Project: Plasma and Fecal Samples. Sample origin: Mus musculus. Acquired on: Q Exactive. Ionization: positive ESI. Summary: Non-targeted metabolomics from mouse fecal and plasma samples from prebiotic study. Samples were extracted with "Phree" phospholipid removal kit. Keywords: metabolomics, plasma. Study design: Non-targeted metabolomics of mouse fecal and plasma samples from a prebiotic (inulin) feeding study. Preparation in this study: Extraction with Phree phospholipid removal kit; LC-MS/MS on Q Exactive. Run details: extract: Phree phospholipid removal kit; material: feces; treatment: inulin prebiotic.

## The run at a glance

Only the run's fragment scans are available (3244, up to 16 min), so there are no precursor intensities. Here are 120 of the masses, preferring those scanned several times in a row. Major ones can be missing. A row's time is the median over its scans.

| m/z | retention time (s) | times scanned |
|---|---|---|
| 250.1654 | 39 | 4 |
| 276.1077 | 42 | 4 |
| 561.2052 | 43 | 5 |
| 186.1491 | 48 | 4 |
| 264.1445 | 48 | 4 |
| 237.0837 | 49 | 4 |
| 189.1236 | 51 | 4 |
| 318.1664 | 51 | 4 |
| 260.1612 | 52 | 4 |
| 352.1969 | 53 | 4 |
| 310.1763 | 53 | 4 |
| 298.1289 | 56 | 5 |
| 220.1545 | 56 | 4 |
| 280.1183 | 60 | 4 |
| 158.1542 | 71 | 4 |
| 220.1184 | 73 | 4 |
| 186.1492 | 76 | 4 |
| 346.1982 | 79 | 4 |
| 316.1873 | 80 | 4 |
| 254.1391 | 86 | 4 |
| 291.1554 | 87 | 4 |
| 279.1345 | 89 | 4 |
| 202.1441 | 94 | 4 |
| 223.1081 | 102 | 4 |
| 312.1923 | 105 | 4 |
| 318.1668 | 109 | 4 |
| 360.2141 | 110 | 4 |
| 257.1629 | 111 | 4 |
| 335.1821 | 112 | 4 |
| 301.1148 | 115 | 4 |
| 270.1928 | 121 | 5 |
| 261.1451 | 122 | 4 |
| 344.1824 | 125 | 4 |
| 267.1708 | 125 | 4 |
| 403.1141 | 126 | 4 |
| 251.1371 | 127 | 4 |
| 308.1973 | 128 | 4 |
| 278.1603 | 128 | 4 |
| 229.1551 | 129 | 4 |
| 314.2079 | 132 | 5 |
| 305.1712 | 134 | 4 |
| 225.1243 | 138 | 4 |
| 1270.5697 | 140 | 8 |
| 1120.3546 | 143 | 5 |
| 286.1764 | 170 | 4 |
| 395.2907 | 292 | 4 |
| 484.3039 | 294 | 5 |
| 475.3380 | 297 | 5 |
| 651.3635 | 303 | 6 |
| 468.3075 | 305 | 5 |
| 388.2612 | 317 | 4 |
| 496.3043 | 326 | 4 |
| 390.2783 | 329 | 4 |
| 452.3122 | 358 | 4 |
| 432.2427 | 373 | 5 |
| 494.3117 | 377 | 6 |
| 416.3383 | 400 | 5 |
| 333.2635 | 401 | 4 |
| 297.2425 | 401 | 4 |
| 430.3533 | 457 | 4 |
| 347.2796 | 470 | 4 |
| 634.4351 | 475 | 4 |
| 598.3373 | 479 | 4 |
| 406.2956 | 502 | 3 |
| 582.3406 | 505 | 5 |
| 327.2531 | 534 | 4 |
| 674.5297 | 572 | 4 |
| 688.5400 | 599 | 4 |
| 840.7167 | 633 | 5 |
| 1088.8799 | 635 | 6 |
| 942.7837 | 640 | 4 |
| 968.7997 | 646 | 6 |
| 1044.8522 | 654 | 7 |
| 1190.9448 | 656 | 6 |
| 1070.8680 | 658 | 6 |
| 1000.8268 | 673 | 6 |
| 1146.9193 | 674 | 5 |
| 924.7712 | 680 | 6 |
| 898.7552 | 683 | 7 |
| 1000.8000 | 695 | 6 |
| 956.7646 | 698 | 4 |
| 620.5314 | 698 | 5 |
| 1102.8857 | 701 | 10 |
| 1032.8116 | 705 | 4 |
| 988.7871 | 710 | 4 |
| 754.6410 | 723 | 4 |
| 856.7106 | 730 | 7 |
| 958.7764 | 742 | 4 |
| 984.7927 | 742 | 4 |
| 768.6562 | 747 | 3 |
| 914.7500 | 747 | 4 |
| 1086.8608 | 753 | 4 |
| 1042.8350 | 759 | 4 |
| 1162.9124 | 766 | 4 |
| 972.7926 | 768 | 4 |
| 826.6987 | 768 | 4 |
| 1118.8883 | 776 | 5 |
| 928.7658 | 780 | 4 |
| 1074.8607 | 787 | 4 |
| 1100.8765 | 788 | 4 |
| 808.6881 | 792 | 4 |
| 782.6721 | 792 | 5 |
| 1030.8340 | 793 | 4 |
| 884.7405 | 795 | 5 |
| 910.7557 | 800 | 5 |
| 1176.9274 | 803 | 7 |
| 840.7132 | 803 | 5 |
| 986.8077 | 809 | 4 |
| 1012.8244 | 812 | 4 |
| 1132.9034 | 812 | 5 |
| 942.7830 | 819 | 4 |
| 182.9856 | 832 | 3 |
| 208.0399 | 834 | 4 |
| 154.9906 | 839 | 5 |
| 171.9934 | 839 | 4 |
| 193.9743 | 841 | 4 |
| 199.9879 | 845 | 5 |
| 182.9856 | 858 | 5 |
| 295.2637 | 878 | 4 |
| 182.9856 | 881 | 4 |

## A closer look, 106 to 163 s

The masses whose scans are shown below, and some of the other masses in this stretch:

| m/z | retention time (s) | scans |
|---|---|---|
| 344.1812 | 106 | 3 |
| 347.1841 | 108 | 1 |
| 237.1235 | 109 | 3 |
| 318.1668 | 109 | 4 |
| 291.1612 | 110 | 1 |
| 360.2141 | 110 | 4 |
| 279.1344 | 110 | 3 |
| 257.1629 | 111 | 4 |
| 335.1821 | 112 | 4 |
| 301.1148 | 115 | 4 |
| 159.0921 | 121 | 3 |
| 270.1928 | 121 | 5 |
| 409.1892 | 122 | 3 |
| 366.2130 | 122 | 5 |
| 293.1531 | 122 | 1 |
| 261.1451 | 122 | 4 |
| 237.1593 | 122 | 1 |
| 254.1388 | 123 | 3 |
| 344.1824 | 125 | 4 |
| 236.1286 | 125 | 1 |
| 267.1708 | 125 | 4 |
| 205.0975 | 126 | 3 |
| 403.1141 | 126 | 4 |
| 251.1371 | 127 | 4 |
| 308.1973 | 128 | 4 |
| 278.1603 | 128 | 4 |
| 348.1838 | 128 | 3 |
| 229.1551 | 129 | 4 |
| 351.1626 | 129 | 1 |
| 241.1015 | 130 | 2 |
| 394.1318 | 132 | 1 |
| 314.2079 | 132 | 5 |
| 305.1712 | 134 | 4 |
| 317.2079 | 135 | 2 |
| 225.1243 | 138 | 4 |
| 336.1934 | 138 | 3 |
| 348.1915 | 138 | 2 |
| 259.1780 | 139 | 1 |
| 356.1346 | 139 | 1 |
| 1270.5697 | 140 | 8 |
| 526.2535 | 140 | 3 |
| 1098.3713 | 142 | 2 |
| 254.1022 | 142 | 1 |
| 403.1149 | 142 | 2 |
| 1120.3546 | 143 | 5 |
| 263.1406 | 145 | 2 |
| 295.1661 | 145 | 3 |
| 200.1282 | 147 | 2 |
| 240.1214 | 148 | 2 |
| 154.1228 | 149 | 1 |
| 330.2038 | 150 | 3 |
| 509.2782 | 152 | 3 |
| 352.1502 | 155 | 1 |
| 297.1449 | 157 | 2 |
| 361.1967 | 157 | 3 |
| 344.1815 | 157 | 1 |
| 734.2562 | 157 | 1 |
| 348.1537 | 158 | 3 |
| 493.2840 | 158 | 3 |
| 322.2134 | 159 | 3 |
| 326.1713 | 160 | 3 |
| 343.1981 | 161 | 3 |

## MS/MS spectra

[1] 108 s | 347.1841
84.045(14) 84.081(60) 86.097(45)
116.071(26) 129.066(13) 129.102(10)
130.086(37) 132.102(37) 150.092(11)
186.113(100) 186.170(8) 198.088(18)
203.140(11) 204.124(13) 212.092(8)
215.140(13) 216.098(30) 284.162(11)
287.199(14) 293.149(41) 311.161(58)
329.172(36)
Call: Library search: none. Formula candidates: C16H23N6O3+, score 0.21. Low-mass fragments fit 150.092 C9H12NO+, 132.102 C6H14NO2+, 130.086 C6H12NO2+, 129.102 C6H13N2O+, 129.066 C5H9N2O2+, 116.071 C5H10NO2+, 86.097 C5H12N+, 84.081 C5H10N+, 84.045 C4H6NO+.

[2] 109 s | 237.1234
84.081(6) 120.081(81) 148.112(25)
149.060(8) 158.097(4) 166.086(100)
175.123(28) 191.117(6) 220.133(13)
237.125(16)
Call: The ion is C12H17N2O3+. Confidence 0.96. Class: Carboxylic acids and derivatives. May be an in-source fragment.
Annotated peaks: 84.081 = C5H10N+; 120.081 = C8H10N+; 148.112 = C10H14N+ (C2H3NO3 lost); 149.060 = C9H9O2+ (C3H8N2O lost); 158.097 = C11H12N+ (CH5NO3 lost); 166.086 = C9H12NO2+ (C3H5NO lost); 175.123 = C11H15N2+ (CH2O3 lost); 237.125 = C12H17N2O3+ (precursor)

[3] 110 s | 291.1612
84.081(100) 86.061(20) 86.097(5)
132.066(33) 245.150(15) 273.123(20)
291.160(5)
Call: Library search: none. No formula scored well. Low-mass fragments fit 86.097 C5H12N+, 86.061 C4H8NO+, 84.081 C5H10N+.

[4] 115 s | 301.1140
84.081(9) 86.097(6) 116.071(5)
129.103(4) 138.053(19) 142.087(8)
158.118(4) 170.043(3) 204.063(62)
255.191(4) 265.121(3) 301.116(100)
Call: Ion C14H18N2NaO4+, likely [M+Na]+ of C14H18N2O4; structure open. Confidence 0.81. Class: Carboxylic acids and derivatives.
Possible structures for C14H18N2O4 [M+Na]+ (probability): prolyltyrosine, O=C(O)C(Cc1ccc(O)cc1)NC(=O)C1CCCN1, p=0.33; tyrosyl-proline, NC(Cc1ccc(O)cc1)C(=O)N1CCCC1C(=O)O, p=0.03; none of these, p=0.64
Annotated peaks: 84.081 = C5H10N+; 86.097 = C5H12N+; 116.071 = C5H10NO2+; 129.103 = C6H13N2O+; 138.053 = C5H9NNaO2+; 142.087 = C7H12NO2+; 158.118 = C8H16NO2+; 170.043 = C5H9NNaO4+; 204.063 = C9H11NNaO3+ (C5H7NO lost); 301.116 = C14H18N2NaO4+ (precursor)

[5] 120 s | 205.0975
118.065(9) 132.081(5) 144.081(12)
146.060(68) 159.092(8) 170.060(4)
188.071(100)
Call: Putatively Tryptophan (C11H12N2O2, [M+H]+): c12ccccc1[nH]cc2CC(N)C(=O)O The spectrum does not separate it from O=C(O)CNCc1c[nH]c2ccccc12. Compound class: Organoheterocyclic compounds / Indoles and derivatives.
Annotated peaks: 118.065 = C8H8N+ (C3H5NO2 lost); 132.081 = C9H10N+ (C2H3NO2 lost); 144.081 = C10H10N+ (CH3NO2 lost); 146.060 = C9H8NO+ (C2H5NO lost); 159.092 = C10H11N2+ (CH2O2 lost); 170.060 = C11H8NO+ (H2O + NH3 lost); 188.071 = C11H10NO2+ (NH3 lost)

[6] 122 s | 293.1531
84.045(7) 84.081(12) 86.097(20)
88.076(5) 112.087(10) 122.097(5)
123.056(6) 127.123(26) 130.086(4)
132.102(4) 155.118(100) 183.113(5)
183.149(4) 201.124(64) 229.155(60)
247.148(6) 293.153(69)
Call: C12H25N2O4S+ fits the precursor's mass; [M+H]+ of C12H24N2O4S. Structure not assigned.
Annotated peaks: 84.045 = C4H6NO+; 84.081 = C5H10N+; 86.097 = C5H12N+; 88.076 = C4H10NO+; 122.097 = C8H12N+; 123.056 = C6H7N2O+; 127.123 = C7H15N2+; 130.086 = C6H12NO2+; 132.102 = C6H14NO2+; 155.118 = C8H15N2O+; 183.113 = C9H15N2O2+; 183.149 = C10H19N2O+; 201.124 = C9H17N2O3+ (C3H8OS lost); 229.155 = C11H21N2O3+ (CH4OS lost); 247.148 = C11H23N2O2S+ (CH2O2 lost); 293.153 = C12H25N2O4S+ (precursor)

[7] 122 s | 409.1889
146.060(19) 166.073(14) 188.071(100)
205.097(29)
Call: Comes out with scan 5, and the two masses fit one molecule, C11H12N2O2, as [M+H]+ there and [2M+H]+ here. That would make the ion C22H25N4O4+.
Annotated peaks: 146.060 = C9H8NO+; 188.071 = C11H10NO2+; 205.097 = C11H13N2O2+

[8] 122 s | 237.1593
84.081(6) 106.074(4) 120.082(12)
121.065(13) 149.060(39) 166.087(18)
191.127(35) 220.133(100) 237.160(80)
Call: Ion C13H21N2O2+, likely [M+H]+ of C13H20N2O2; structure open. Confidence 0.82.
Possible structures for C13H20N2O2 [M+H]+ (probability): N-(4-aminobutyl)-3-(2-hydroxyphenyl)propanamide, NCCCCNC(=O)CCc1ccccc1O, p=0.31; N-(4-aminobutyl)-3-(4-hydroxyphenyl)propanimidic acid, NCCCCNC(=O)CCc1ccc(O)cc1, p=0.09; none of these, p=0.60
Annotated peaks: 84.081 = C5H10N+; 120.082 = C8H10N+; 121.065 = C8H9O+; 149.060 = C9H9O2+ (C4H12N2 lost); 166.087 = C9H12NO2+ (C4H9N lost); 220.133 = C13H18NO2+ (NH3 lost); 237.160 = C13H21N2O2+ (precursor)

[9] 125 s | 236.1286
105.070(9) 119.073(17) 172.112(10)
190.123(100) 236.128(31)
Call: Level 3: related to the [M+H]+ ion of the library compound, CC(O)CNC(Cc1ccccc1)C(=O)O, with +C (+12.0000 Da). (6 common, 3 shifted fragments) Ion C13H18NO3+, neutral C13H17NO3. Treat the relationship as a lead only.
Annotated peaks: 105.070 = C8H9+; 172.112 = C12H14N+ (CH2O2 + H2O lost); 190.123 = C12H16NO+ (CH2O2 lost); 236.128 = C13H18NO3+ (precursor)

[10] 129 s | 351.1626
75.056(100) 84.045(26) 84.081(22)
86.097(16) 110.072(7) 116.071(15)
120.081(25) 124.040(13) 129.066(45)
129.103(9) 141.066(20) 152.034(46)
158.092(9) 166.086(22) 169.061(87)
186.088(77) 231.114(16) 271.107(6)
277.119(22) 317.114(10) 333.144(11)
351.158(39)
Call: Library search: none. No formula scored well. Low-mass fragments fit 169.061 C7H9N2O3+, 158.092 C6H12N3O2+, 141.066 C6H9N2O2+, 129.103 C6H13N2O+, 129.066 C5H9N2O2+, 124.040 C6H6NO2+, 120.081 C8H10N+, 116.071 C5H10NO2+, 86.097 C5H12N+, 84.081 C5H10N+, 84.045 C4H6NO+, 75.056 C2H7N2O+.

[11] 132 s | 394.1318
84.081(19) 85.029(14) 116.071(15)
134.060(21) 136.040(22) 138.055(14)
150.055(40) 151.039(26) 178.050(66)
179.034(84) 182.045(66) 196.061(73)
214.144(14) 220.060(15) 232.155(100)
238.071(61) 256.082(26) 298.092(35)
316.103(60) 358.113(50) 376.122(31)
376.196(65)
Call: Ion C15H24NO11+, likely [M+H]+ of C15H23NO11; structure open. Confidence 0.97.
Possible structures for C15H23NO11 [M+H]+ (probability): CC(=O)NC1C(O)CC(O)(C(=O)O)OC1C(OC(C)=O)C(O)COC(C)=O, p=0.24; CC(=O)NC1C(O)CC(O)(C(=O)O)OC1C(O)C(COC(C)=O)OC(C)=O, p=0.07; CC(=O)NC(C(O)CC(=O)C(=O)O)C(O)C(OC(C)=O)C(O)COC(C)=O, p=0.04; none of these, p=0.65
Annotated peaks: 84.081 = C5H10N+; 85.029 = C4H5O2+; 116.071 = C5H10NO2+; 134.060 = C8H8NO+; 136.040 = C7H6NO2+; 138.055 = C7H8NO2+; 150.055 = C8H8NO2+; 151.039 = C8H7O3+; 178.050 = C9H8NO3+; 179.034 = C9H7O4+; 182.045 = C8H8NO4+; 196.061 = C9H10NO4+; 214.144 = C11H20NO3+; 232.155 = C11H22NO4+; 256.082 = C11H14NO6+; 298.092 = C13H16NO7+; 316.103 = C13H18NO8+ (C2H6O3 lost); 358.113 = C15H20NO9+ (2 H2O lost)

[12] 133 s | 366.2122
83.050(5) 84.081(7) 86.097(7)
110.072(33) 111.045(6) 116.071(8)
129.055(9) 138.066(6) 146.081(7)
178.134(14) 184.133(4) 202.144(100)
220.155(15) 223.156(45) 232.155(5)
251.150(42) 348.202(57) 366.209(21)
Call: Level 4: C16H32NO8+.
Annotated peaks: 83.050 = C5H7O+; 84.081 = C5H10N+; 86.097 = C5H12N+; 111.045 = C6H7O2+; 116.071 = C5H10NO2+; 129.055 = C6H9O3+; 146.081 = C6H12NO3+; 184.133 = C10H18NO2+; 202.144 = C10H20NO3+; 220.155 = C10H22NO4+; 223.156 = C10H23O5+; 232.155 = C11H22NO4+; 251.150 = C11H23O6+; 348.202 = C16H30NO7+ (H2O lost); 366.209 = C16H32NO8+ (precursor)

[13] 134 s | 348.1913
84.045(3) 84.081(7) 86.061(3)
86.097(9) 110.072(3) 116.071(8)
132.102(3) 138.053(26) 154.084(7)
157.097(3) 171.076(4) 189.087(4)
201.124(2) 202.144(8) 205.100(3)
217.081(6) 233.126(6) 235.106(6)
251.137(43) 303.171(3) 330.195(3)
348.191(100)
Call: Ion C16H27N3NaO4+, likely [M+Na]+ of C16H27N3O4; structure open. Confidence 0.92.
Possible structures for C16H27N3O4 [M+Na]+ (probability): Ile-Pro-Pro, CCC(C)C(N)C(=O)N1CCCC1C(=O)N1CCCC1C(=O)O, p=0.38; Leu-Pro-Pro, CC(C)CC(N)C(=O)N1CCCC1C(=O)N1CCCC1C(=O)O, p=0.35; none of these, p=0.27
Annotated peaks: 84.045 = C4H6NO+; 84.081 = C5H10N+; 86.061 = C4H8NO+; 86.097 = C5H12N+; 110.072 = C5H8N3+; 116.071 = C5H10NO2+; 132.102 = C6H14NO2+; 138.053 = C5H9NNaO2+; 154.084 = C6H13NNaO2+; 157.097 = C7H13N2O2+; 171.076 = C7H11N2O3+; 189.087 = C7H13N2O4+; 201.124 = C9H17N2O3+; 202.144 = C10H20NO3+; 233.126 = C11H18N2NaO2+; 235.106 = C10H16N2NaO3+; 251.137 = C11H20N2NaO3+ (C5H7NO lost); 348.191 = C16H27N3NaO4+ (precursor)

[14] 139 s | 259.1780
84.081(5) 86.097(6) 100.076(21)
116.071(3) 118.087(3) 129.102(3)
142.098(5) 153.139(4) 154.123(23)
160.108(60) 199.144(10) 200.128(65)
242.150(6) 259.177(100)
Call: Ion C11H23N4O3+, likely [M+H]+ of C11H22N4O3; structure open. Confidence 0.95. Class: Carboxylic acids and derivatives.
Possible structures for C11H22N4O3 [M+H]+ (probability): CC(C)C(NC(=O)CCCCNC(=N)N)C(=O)O (in silico), p=0.19; none of these, p=0.81
Annotated peaks: 84.081 = C5H10N+; 86.097 = C5H12N+; 100.076 = C5H10NO+; 116.071 = C5H10NO2+; 118.087 = C5H12NO2+; 129.102 = C6H13N2O+; 142.098 = C6H12N3O+; 153.139 = C9H17N2+; 154.123 = C9H16NO+; 160.108 = C6H14N3O2+ (C5H9NO lost); 199.144 = C10H19N2O2+ (CH4N2O lost); 200.128 = C10H18NO3+ (CH5N3 lost); 242.150 = C11H20N3O3+ (NH3 lost); 259.177 = C11H23N4O3+ (precursor)

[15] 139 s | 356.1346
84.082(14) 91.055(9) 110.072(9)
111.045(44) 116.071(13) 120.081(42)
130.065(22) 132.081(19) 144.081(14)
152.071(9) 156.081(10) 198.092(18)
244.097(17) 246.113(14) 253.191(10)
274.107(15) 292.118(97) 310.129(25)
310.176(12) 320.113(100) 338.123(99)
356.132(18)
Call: Ion C16H22NO8+, likely [M+H]+ of C16H21NO8; structure open. Confidence 0.99. Class: Carboxylic acids and derivatives.
Possible structures for C16H21NO8 [M+H]+ (probability): COC1C(C(=O)NC(Cc2ccccc2)C(=O)O)OC(O)C(O)C1O (in silico), p=0.10; COC1C(O)OC(C(=O)NC(Cc2ccccc2)C(=O)O)C(O)C1O (in silico), p=0.03; none of these, p=0.87
Annotated peaks: 84.082 = C5H10N+; 91.055 = C7H7+; 111.045 = C6H7O2+; 116.071 = C5H10NO2+; 120.081 = C8H10N+; 130.065 = C9H8N+; 132.081 = C9H10N+; 144.081 = C10H10N+; 152.071 = C8H10NO2+; 156.081 = C11H10N+; 198.092 = C13H12NO+; 244.097 = C14H14NO3+; 246.113 = C14H16NO3+; 274.107 = C15H16NO4+; 292.118 = C15H18NO5+ (CH2O2 + H2O lost); 310.129 = C15H20NO6+ (CH2O2 lost); 320.113 = C16H18NO6+ (2 H2O lost); 338.123 = C16H20NO7+ (H2O lost); 356.132 = C16H22NO8+ (precursor)

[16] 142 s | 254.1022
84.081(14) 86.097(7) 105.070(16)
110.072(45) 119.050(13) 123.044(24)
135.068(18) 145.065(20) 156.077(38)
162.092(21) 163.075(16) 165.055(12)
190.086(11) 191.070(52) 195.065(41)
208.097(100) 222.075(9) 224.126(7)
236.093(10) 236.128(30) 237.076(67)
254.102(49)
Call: The ion is C12H16NO5+. Confidence 1.00. Class: Carboxylic acids and derivatives.
Annotated peaks: 84.081 = C5H10N+; 86.097 = C5H12N+; 105.070 = C8H9+; 119.050 = C8H7O+; 123.044 = C7H7O2+; 135.068 = C8H9NO+•; 145.065 = C10H9O+; 162.092 = C10H12NO+ (C2H4O4 lost); 163.075 = C10H11O2+ (C2H5NO3 lost); 165.055 = C9H9O3+ (C3H7NO2 lost); 190.086 = C11H12NO2+ (CH2O2 + H2O lost); 191.070 = C11H11O3+ (CH5NO2 lost); 195.065 = C10H11O4+ (C2H5NO lost); 208.097 = C11H14NO3+ (CH2O2 lost); 236.093 = C12H14NO4+ (H2O lost); 237.076 = C12H13O5+ (NH3 lost); 254.102 = C12H16NO5+ (precursor)

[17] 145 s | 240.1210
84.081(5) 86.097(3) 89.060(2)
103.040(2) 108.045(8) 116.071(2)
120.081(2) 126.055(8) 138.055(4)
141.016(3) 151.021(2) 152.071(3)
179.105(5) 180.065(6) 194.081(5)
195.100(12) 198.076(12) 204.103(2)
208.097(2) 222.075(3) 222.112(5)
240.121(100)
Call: The ion is C10H19NNaO4+. Another ion of the same compound would help confirm this. Confidence 0.98.
Annotated peaks: 84.081 = C5H10N+; 86.097 = C5H12N+; 89.060 = C4H9O2+; 103.040 = C4H7O3+; 108.045 = C6H6NO+; 116.071 = C5H10NO2+; 120.081 = C8H10N+; 126.055 = C6H8NO2+; 138.055 = C7H8NO2+; 141.016 = C4H6NaO4+ (C6H13N lost); 152.071 = C8H10NO2+; 179.105 = C9H16NaO2+ (CH3NO2 lost); 195.100 = C9H16NaO3+ (CH3NO lost); 240.121 = C10H19NNaO4+ (precursor)

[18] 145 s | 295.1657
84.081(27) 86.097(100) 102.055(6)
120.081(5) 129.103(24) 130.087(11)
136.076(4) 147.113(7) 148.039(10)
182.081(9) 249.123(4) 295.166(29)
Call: Ion C15H23N2O4+, likely [M+H]+ of C15H22N2O4; structure open. Confidence 0.93. Class: Carboxylic acids and derivatives.
Annotated peaks: 84.081 = C5H10N+; 86.097 = C5H12N+; 102.055 = C4H8NO2+; 120.081 = C8H10N+; 129.103 = C6H13N2O+; 130.087 = C6H12NO2+; 136.076 = C8H10NO+; 147.113 = C6H15N2O2+; 148.039 = C8H6NO2+; 182.081 = C9H12NO3+; 249.123 = C13H17N2O3+ (C2H6O lost); 295.166 = C15H23N2O4+ (precursor)

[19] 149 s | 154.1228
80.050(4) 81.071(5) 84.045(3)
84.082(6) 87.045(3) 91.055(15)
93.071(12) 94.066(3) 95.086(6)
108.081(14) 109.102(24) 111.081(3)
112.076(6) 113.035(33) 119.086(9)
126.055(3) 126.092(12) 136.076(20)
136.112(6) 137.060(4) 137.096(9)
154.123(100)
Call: The ion is C9H16NO+. Confidence 1.00.
Possible structures for C9H17NO2 [M+H-H2O]+ (probability): gabapentin, NCC1(CC(=O)O)CCCCC1, p=0.18; 2-aminonon-5-enoic acid, CCCC=CCCC(N)C(=O)O, p=0.03; none of these, p=0.79
Annotated peaks: 80.050 = C5H6N+ (C4H10O lost); 81.071 = C6H9+ (C3H7NO lost); 84.045 = C4H6NO+ (C5H10 lost); 84.082 = C5H10N+ (C4H6O lost); 91.055 = C7H7+; 93.071 = C7H9+ (C2H7NO lost); 94.066 = C6H8N+ (C3H8O lost); 95.086 = C7H11+ (C2H5NO lost); 108.081 = C7H10N+ (C2H6O lost); 109.102 = C8H13+ (CH3NO lost); 111.081 = C7H11O+ (C2H5N lost); 112.076 = C6H10NO+ (C3H6 lost); 119.086 = C9H11+ (H2O + NH3 lost); 126.092 = C7H12NO+ (C2H4 lost); 136.112 = C9H14N+ (H2O lost); 137.096 = C9H13O+ (NH3 lost); 154.123 = C9H16NO+ (precursor)

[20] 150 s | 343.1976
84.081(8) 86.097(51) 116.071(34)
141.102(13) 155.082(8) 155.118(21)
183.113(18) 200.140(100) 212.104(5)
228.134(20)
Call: Ion C15H27N4O5+, likely [M+H]+ of C15H26N4O5; structure open. Confidence 0.91.
Annotated peaks: 84.081 = C5H10N+; 86.097 = C5H12N+; 116.071 = C5H10NO2+; 141.102 = C7H13N2O+; 155.082 = C7H11N2O2+; 155.118 = C8H15N2O+; 183.113 = C9H15N2O2+; 200.140 = C9H18N3O2+; 212.104 = C9H14N3O3+; 228.134 = C10H18N3O3+

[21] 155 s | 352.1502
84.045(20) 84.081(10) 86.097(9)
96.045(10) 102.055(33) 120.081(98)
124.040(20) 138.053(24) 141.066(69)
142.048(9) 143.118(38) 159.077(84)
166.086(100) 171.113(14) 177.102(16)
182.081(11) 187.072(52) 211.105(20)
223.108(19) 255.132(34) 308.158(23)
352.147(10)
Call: Ion C16H22N3O6+, likely [M+H]+ of C16H21N3O6; structure open. Confidence 1.00.
Possible structures for C16H21N3O6 [M+H]+ (probability): Gly-Glu-Phe, NCC(=O)NC(CCC(=O)O)C(=O)NC(Cc1ccccc1)C(=O)O, p=0.10; Glu-Gly-Phe, NC(CCC(=O)O)C(=O)NCC(=O)NC(Cc1ccccc1)C(=O)O, p=0.07; none of these, p=0.83
Annotated peaks: 84.045 = C4H6NO+; 84.081 = C5H10N+; 86.097 = C5H12N+; 96.045 = C5H6NO+; 102.055 = C4H8NO2+; 120.081 = C8H10N+; 124.040 = C6H6NO2+; 141.066 = C6H9N2O2+; 143.118 = C7H15N2O+; 159.077 = C6H11N2O3+; 166.086 = C9H12NO2+; 171.113 = C8H15N2O2+; 177.102 = C10H13N2O+; 182.081 = C9H12NO3+; 187.072 = C7H11N2O4+; 223.108 = C11H15N2O3+; 352.147 = C16H22N3O6+ (precursor)

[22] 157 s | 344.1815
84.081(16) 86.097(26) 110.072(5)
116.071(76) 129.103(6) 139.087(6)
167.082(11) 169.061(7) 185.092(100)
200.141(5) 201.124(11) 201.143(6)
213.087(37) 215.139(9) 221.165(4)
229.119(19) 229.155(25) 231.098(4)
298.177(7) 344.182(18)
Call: Ion C15H26N3O6+, likely [M+H]+ of C15H25N3O6; structure open. Confidence 0.95.
Annotated peaks: 84.081 = C5H10N+; 86.097 = C5H12N+; 110.072 = C5H8N3+; 116.071 = C5H10NO2+; 129.103 = C6H13N2O+; 139.087 = C7H11N2O+; 167.082 = C8H11N2O2+; 169.061 = C7H9N2O3+; 185.092 = C8H13N2O3+; 200.141 = C9H18N3O2+; 201.124 = C9H17N2O3+; 213.087 = C9H13N2O4+; 215.139 = C10H19N2O3+; 221.165 = C13H21N2O+; 229.119 = C10H17N2O4+; 229.155 = C11H21N2O3+; 231.098 = C9H15N2O5+; 298.177 = C14H24N3O4+ (CH2O2 lost); 344.182 = C15H26N3O6+ (precursor)

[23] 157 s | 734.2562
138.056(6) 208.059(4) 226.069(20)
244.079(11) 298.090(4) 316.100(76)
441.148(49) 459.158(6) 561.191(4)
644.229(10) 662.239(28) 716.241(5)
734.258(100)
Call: Tentative composition C28H45N3NaO18+. Another ion of the same compound would help confirm this. Confidence 0.78.
Annotated peaks: 138.056 = C7H8NO2+; 208.059 = C8H11NNaO4+; 226.069 = C8H13NNaO5+; 298.090 = C11H17NNaO7+; 459.158 = C17H28N2NaO11+; 561.191 = C21H34N2NaO14+; 734.258 = C28H45N3NaO18+ (precursor)

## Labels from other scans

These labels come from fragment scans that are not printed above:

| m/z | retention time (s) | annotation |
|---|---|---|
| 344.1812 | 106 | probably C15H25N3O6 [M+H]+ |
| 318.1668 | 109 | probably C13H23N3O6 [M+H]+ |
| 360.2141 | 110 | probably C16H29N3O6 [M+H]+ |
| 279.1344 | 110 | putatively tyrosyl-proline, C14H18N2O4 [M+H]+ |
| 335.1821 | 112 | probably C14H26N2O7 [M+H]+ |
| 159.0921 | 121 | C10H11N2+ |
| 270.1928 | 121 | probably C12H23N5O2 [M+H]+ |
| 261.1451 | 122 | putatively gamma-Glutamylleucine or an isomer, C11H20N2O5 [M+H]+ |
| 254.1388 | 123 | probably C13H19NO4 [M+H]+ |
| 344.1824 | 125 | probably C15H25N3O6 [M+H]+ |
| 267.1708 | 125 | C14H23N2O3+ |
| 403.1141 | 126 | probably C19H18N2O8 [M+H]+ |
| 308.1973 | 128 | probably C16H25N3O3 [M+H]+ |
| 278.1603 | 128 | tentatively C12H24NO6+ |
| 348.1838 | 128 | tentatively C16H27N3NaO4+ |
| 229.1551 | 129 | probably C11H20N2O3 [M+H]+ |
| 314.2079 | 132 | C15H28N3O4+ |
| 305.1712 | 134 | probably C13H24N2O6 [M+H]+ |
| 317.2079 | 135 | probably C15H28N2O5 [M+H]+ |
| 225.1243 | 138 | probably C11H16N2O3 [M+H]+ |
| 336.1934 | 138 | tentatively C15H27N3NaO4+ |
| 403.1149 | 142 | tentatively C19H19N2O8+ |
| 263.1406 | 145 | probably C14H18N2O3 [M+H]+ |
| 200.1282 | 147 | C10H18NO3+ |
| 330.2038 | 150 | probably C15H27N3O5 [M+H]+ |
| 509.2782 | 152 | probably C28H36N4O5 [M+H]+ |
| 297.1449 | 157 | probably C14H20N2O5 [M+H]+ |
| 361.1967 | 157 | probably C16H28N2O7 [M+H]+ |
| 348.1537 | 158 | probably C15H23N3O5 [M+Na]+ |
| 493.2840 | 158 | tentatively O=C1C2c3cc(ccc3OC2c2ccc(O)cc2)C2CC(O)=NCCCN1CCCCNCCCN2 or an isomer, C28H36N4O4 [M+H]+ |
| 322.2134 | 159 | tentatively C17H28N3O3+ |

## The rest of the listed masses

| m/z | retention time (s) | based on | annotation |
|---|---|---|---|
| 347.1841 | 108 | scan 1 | unassigned |
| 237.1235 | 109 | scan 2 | C12H17N2O3+ |
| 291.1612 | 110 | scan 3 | unassigned |
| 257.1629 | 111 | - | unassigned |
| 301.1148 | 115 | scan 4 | probably C14H18N2O4 [M+Na]+ |
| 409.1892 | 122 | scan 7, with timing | probably [2M+H]+ of the molecule that gives 205.0975 (putatively Tryptophan or an isomer) |
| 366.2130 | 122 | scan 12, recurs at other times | C16H32NO8+ (perhaps background, or a peak's tail) |
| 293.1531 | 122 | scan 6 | probably C12H24N2O4S [M+H]+ |
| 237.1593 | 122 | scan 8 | probably C13H20N2O2 [M+H]+ |
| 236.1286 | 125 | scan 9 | probably C13H17NO3 [M+H]+ |
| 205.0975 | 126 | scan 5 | putatively Tryptophan or an isomer, C11H12N2O2 [M+H]+ |
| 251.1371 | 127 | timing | probably [M+Na]+ of the molecule that gives 229.1551 (C11H20N2O3) |
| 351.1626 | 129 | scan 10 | unassigned |
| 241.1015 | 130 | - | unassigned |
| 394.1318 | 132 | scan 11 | probably C15H23NO11 [M+H]+ |
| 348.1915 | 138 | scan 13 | probably C16H27N3O4 [M+Na]+ |
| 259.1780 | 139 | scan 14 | probably C11H22N4O3 [M+H]+ |
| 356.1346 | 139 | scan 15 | probably C16H21NO8 [M+H]+ |
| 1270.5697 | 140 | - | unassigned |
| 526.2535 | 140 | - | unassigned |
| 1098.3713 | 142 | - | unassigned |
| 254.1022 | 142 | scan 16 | C12H16NO5+ |
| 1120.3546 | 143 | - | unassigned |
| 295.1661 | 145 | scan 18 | probably C15H22N2O4 [M+H]+ |
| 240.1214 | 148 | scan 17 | probably C10H19NNaO4+ |
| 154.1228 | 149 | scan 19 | C9H16NO+ |
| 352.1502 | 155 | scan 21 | probably C16H21N3O6 [M+H]+ |
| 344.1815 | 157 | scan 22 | probably C15H25N3O6 [M+H]+ |
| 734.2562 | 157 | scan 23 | tentatively C28H45N3NaO18+ |
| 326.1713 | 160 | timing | probably [M+H-H2O]+ of the molecule that gives 344.1815 (C15H25N3O6) |
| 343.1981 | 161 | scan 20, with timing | probably [M+NH4]+ of the molecule that gives 348.1537 (C15H23N3O5) |

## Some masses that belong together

- At 126 s, 2 masses probably come from one molecule, putatively Tryptophan or an isomer (C11H12N2O2): 205.0975 [M+H]+ and 409.1892 [2M+H]+.
- At 129 s, 2 masses probably come from one molecule, C11H20N2O3: 229.1551 [M+H]+ and 251.1371 [M+Na]+.
- At 157 s, 2 masses probably come from one molecule, C15H25N3O6: 344.1815 [M+H]+ and 326.1713 [M+H-H2O]+.
- At 158 s, 2 masses probably come from one molecule, C15H23N3O5: 348.1537 [M+Na]+ and 343.1981 [M+NH4]+.